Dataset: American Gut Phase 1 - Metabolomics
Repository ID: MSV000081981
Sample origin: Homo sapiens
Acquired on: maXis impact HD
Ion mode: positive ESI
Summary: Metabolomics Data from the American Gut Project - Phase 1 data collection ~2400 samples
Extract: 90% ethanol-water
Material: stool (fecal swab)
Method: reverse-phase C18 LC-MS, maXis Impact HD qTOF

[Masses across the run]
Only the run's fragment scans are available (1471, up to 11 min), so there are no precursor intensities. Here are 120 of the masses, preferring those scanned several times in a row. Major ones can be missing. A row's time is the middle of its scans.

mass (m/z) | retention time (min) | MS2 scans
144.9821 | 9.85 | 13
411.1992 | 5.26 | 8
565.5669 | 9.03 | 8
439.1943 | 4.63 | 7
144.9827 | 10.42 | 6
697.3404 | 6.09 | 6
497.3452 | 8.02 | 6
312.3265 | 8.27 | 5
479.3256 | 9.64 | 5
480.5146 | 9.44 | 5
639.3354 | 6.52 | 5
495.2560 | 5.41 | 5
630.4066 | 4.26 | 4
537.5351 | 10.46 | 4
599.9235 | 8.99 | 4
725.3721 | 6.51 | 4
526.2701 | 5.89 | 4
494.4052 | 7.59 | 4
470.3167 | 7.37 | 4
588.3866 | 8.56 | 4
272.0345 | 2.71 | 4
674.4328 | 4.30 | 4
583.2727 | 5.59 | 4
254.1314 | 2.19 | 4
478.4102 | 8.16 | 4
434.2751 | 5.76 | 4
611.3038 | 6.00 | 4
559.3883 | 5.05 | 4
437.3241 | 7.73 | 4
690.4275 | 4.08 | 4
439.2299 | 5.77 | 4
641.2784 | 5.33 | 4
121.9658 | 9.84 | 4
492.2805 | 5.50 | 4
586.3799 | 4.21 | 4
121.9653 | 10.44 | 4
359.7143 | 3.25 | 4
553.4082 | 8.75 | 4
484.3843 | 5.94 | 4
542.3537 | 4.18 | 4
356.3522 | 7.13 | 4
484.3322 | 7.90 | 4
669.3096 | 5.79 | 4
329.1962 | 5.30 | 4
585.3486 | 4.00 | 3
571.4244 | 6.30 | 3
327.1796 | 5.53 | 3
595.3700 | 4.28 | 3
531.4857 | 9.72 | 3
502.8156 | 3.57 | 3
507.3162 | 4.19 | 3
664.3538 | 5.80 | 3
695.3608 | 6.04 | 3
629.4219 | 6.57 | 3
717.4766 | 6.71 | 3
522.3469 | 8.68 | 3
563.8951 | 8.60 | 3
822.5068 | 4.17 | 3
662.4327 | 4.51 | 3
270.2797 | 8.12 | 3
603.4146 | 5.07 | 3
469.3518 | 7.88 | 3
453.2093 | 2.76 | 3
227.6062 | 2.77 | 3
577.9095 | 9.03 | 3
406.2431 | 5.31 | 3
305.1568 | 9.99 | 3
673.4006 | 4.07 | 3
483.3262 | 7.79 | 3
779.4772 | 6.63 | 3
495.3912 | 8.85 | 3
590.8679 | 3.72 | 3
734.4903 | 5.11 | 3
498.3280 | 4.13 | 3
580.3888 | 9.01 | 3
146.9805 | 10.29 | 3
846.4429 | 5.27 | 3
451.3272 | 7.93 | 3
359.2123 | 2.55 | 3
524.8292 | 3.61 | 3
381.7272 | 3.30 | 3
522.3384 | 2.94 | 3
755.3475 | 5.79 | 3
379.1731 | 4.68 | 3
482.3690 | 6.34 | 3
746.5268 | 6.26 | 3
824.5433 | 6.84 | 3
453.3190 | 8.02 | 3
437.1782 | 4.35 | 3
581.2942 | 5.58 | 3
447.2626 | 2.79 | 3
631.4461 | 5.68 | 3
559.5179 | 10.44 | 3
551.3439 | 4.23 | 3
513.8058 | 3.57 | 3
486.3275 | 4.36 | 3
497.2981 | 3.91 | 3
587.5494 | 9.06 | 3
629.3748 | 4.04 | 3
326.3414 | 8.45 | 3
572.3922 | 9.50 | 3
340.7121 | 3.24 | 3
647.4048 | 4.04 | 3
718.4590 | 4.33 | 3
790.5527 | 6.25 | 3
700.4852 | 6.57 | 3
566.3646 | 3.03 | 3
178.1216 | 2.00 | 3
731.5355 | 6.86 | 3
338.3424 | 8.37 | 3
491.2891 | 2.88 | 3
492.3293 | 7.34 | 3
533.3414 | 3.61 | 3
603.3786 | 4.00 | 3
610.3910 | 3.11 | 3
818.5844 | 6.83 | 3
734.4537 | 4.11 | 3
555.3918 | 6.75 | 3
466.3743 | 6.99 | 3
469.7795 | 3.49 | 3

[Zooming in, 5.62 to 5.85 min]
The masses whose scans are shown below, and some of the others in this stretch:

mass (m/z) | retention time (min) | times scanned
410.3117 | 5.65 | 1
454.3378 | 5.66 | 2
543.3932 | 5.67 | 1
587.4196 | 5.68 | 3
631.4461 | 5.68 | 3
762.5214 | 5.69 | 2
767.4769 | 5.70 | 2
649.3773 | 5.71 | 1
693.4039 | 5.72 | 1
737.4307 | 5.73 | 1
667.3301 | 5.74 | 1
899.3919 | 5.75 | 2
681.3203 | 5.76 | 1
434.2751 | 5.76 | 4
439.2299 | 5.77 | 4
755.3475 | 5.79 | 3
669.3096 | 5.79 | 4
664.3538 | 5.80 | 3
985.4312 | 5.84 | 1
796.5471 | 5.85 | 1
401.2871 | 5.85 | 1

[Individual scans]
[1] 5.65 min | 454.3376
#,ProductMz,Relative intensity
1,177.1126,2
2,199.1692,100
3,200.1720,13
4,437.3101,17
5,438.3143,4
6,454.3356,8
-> Likely CCCCCCCCCC(=O)OCCOCCOCCOCCOCCOCCO (C22H44O8, [M+NH4]+). Confidence 0.77. Likely class: Fatty Acyls.
Peaks:
- 454.3356: C22H48NO8+ precursor
- 437.3101: C22H45O8+ (NH3 lost)
- 199.1692: C12H23O2+
Possible structures for C22H44O8 [M+NH4]+ (probability):
- CCCCCCCCCC(=O)OCCOCCOCCOCCOCCOCCO (77%)
- not listed (23%)

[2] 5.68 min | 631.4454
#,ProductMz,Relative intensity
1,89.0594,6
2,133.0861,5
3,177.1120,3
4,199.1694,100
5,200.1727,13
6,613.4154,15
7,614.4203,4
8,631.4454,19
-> Small ions: 89.0594 C4H9O2+.

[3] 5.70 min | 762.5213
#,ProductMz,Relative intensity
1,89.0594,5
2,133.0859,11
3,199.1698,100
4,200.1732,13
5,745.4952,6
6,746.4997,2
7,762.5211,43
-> Likely CCCCCCCCCC(=O)OCCOCCOCCOCCOCCOCCOCCOCCOCCOCCOCCOCCOCCO (C36H72O15, [M+NH4]+). Confidence 0.73. Likely class: Fatty Acyls.
Peaks:
- 762.5211: C36H76NO15+ precursor
- 745.4952: C36H73O15+ (NH3 lost)
- 199.1698: C12H23O2+
- 89.0594: C4H9O2+
Possible structures for C36H72O15 [M+NH4]+ (probability):
- CCCCCCCCCC(=O)OCCOCCOCCOCCOCCOCCOCCOCCOCCOCCOCCOCCOCCO (73%)
- not listed (27%)

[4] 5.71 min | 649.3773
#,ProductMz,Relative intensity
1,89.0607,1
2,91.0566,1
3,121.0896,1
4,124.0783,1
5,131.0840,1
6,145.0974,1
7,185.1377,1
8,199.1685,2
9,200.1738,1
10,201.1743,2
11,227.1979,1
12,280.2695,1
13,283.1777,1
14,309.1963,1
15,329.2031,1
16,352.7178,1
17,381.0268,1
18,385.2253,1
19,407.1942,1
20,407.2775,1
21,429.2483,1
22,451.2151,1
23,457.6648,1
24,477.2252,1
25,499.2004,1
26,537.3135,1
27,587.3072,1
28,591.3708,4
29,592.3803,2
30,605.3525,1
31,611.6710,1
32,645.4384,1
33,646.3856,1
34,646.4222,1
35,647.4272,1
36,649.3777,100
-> Best ion formula, uncertain: C30H58NaO13+. A better scan would help confirm this.

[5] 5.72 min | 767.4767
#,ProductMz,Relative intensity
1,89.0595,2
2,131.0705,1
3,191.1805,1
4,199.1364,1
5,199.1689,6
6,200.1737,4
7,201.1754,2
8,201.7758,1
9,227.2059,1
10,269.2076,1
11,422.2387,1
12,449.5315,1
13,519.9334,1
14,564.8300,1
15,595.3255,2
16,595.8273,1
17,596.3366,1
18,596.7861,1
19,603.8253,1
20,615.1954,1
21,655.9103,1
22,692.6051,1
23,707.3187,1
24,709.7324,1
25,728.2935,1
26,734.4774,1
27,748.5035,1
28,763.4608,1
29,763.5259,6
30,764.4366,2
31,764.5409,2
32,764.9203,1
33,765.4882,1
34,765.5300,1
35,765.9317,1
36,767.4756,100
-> Elutes with scan 3, and the two masses fit one molecule, C36H72O15, as [M+NH4]+ there and [M+Na]+ here. The ion is then C36H72NaO15+.

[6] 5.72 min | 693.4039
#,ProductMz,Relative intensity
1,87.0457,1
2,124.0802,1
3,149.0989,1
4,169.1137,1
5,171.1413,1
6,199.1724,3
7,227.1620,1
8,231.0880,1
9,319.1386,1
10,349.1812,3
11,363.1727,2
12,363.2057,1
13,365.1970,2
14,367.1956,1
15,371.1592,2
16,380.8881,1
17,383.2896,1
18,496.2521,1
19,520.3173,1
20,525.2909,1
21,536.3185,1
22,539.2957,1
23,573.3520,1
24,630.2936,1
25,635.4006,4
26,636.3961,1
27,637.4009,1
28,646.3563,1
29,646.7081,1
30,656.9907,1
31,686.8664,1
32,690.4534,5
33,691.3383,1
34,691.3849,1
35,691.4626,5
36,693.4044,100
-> Best ion formula, uncertain: C32H62NaO14+. Another ion of the same compound would help confirm this.

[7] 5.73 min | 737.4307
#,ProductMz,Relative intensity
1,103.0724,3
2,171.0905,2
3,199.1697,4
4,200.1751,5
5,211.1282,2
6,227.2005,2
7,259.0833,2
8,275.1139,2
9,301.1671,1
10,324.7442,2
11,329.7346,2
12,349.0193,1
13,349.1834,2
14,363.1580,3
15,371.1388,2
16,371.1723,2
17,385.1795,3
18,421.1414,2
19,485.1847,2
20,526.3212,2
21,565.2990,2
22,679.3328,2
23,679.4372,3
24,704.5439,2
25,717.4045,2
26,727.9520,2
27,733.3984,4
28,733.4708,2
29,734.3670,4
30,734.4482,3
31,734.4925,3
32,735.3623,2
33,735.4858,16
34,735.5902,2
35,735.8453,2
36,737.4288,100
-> Best ion formula, uncertain: C34H66NaO15+. Another ion of the same compound would help confirm this.

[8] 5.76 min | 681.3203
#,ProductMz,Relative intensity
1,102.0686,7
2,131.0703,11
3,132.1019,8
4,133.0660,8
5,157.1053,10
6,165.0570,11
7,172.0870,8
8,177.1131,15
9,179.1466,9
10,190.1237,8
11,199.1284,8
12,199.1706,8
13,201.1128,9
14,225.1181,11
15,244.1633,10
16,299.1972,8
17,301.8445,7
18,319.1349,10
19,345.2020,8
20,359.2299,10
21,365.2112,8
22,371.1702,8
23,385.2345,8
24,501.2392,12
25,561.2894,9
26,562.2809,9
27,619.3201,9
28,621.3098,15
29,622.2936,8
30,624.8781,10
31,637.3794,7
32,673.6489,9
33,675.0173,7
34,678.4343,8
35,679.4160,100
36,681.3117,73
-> Small ions: 132.1019 C6H14NO2+, 131.0703 C6H11O3+.

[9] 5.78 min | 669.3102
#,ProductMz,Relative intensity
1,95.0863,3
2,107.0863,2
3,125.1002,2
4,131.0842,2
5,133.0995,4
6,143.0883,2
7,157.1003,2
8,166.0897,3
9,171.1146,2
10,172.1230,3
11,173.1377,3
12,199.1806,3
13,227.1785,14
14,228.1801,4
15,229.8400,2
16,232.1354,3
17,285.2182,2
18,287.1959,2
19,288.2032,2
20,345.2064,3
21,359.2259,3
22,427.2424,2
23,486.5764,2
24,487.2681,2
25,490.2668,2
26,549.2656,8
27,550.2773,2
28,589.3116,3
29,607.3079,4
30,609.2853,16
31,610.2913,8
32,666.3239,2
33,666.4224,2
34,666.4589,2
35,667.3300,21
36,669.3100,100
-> Best ion formula, uncertain: C31H50NaO14+. Confidence 0.71.
Peaks:
- 669.3100: C31H50NaO14+ precursor
- 609.2853: C29H46NaO12+ (C2H4O2 lost)
- 607.3079: C30H48NaO11+ (CH2O3 lost)
- 427.2424: C24H36NaO5+
- 345.2064: C21H29O4+
- 287.1959: C17H28NaO2+
- 285.2182: C18H30NaO+
- 227.1785: C17H23+
- 157.1003: C12H13+
- 95.0863: C7H11+

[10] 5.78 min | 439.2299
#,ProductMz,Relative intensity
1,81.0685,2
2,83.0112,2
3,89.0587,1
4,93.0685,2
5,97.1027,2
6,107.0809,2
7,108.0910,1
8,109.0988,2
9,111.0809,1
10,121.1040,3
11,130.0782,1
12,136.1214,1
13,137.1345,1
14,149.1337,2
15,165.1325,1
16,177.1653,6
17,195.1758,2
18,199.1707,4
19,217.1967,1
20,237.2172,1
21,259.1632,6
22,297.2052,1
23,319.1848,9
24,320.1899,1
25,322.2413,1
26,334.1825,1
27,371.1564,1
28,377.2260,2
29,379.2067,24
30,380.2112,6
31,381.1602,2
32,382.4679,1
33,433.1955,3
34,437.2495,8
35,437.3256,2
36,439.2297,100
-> Best ion formula, uncertain: C21H36NaO8+. A better scan would help confirm this.

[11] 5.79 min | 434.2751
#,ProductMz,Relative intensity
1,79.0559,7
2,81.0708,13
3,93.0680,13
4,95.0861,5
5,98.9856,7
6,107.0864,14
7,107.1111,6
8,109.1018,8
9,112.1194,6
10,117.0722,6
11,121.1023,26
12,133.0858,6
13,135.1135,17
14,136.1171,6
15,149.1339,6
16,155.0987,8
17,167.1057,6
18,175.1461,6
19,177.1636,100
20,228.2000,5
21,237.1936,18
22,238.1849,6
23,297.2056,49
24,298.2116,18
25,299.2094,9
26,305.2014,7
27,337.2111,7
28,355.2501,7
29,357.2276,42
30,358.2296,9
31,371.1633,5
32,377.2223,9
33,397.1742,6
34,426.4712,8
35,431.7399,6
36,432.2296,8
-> Best ion formula, uncertain: C21H40NO8+. A better scan would help confirm this. Confidence 0.79.
Peaks:
- 357.2276: C19H33O6+ (C2H7NO2 lost)
- 297.2056: C17H29O4+
- 177.1636: C13H21+
- 167.1057: C10H15O2+
- 109.1018: C8H13+
- 95.0861: C7H11+

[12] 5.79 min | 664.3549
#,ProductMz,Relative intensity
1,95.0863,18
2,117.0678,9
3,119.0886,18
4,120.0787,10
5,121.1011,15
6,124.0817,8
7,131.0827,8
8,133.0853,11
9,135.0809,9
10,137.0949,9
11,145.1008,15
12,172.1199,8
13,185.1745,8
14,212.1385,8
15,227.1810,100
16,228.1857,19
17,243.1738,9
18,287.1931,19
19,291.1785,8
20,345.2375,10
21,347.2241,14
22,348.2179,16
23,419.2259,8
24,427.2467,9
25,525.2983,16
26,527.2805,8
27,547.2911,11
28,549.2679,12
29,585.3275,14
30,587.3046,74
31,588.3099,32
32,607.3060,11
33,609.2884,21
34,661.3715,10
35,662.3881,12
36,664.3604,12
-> Best ion formula, uncertain: C31H54NO14+. Another ion of the same compound would help confirm this. Confidence 0.60.
Peaks:
- 664.3604: C31H54NO14+ precursor
- 587.3046: C29H47O12+ (C2H7NO2 lost)
- 585.3275: C30H49O11+ (CH5NO3 lost)
- 549.2679: C29H41O10+
- 547.2911: C30H43O9+
- 419.2259: C20H35O9+
- 348.2179: C20H30NO4+
- 347.2241: C24H29NO+•
- 291.1785: C14H27O6+
- 243.1738: C17H23O+
- 145.1008: C11H13+
- 137.0949: C9H13O+
- 135.0809: C9H11O+
- 121.1011: C9H13+
- 95.0863: C7H11+

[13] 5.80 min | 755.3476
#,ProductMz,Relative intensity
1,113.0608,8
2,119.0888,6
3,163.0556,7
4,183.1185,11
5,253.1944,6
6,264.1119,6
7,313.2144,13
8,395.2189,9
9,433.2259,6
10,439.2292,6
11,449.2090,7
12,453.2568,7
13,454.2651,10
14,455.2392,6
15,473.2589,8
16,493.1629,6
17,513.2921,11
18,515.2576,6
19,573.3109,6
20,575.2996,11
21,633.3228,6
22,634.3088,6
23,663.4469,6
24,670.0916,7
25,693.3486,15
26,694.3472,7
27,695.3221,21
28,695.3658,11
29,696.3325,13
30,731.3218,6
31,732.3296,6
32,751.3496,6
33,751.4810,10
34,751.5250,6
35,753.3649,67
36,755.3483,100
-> Best ion formula, uncertain: C35H56NaO16+. Another ion of the same compound would help confirm this.

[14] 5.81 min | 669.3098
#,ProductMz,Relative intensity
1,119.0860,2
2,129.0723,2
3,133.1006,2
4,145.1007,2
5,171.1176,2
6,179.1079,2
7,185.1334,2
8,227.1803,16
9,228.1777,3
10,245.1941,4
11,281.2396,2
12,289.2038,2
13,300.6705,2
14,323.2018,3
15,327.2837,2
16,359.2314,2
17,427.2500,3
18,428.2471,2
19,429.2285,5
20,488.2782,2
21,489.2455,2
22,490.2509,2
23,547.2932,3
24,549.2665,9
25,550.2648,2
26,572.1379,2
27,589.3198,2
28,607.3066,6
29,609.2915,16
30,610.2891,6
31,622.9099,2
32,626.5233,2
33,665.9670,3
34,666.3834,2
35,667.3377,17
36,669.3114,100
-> Best ion formula, uncertain: C31H50NaO14+. A better scan would help confirm this.

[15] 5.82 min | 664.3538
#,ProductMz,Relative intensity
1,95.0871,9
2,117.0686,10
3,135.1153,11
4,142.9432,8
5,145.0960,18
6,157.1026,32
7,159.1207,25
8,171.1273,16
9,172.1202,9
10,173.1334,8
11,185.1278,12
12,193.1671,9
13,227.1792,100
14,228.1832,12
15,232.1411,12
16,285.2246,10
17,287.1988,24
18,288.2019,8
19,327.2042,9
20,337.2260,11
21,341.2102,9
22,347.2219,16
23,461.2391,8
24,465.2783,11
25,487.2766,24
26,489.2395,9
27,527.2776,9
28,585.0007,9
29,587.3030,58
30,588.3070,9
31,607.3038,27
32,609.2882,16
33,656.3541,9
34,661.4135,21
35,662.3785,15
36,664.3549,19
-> Best ion formula, uncertain: C31H54NO14+. Another ion of the same compound would help confirm this. Confidence 0.73.
Peaks:
- 664.3549: C31H54NO14+ precursor
- 587.3030: C29H47O12+ (C2H7NO2 lost)
- 461.2391: C22H37O10+
- 347.2219: C21H31O4+
- 341.2102: C22H29O3+
- 337.2260: C19H31NO4+•
- 287.1988: C19H27O2+
- 227.1792: C17H23+

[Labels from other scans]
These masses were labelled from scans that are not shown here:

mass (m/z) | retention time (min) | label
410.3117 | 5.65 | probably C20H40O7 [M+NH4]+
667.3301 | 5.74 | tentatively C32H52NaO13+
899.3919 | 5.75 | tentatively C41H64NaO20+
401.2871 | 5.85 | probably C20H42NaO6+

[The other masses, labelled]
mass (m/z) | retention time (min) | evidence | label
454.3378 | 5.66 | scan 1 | likely CCCCCCCCCC(=O)OCCOCCOCCOCCOCCOCCO, C22H44O8 [M+NH4]+, usually a lab contaminant
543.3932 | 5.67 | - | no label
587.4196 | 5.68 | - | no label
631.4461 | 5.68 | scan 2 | no label
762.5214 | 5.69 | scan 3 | likely CCCCCCCCCC(=O)OCCOCCOCCOCCOCCOCCOCCOCCOCCOCCOCCOCCOCCO, C36H72O15 [M+NH4]+, usually a lab contaminant
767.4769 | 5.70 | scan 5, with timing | probably [M+Na]+ of the molecule that gives 762.5214 (C36H72O15), usually a lab contaminant
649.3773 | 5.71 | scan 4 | tentatively C30H58NaO13+
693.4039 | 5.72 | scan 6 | tentatively C32H62NaO14+
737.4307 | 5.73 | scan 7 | tentatively C34H66NaO15+
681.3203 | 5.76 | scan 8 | no label
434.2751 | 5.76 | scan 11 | tentatively C21H40NO8+
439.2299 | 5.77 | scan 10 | tentatively C21H36NaO8+
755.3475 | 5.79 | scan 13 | tentatively C35H56NaO16+
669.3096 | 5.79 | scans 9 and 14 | tentatively C31H50NaO14+
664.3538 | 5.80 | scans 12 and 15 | tentatively C31H54NO14+
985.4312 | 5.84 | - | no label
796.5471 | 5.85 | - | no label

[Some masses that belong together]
- At 5.69 min, 2 masses probably come from one molecule, likely CCCCCCCCCC(=O)OCCOCCOCCOCCOCCOCCOCCOCCOCCOCCOCCOCCOCCO (C36H72O15), usually a lab contaminant: 762.5214 [M+NH4]+ and 767.4769 [M+Na]+.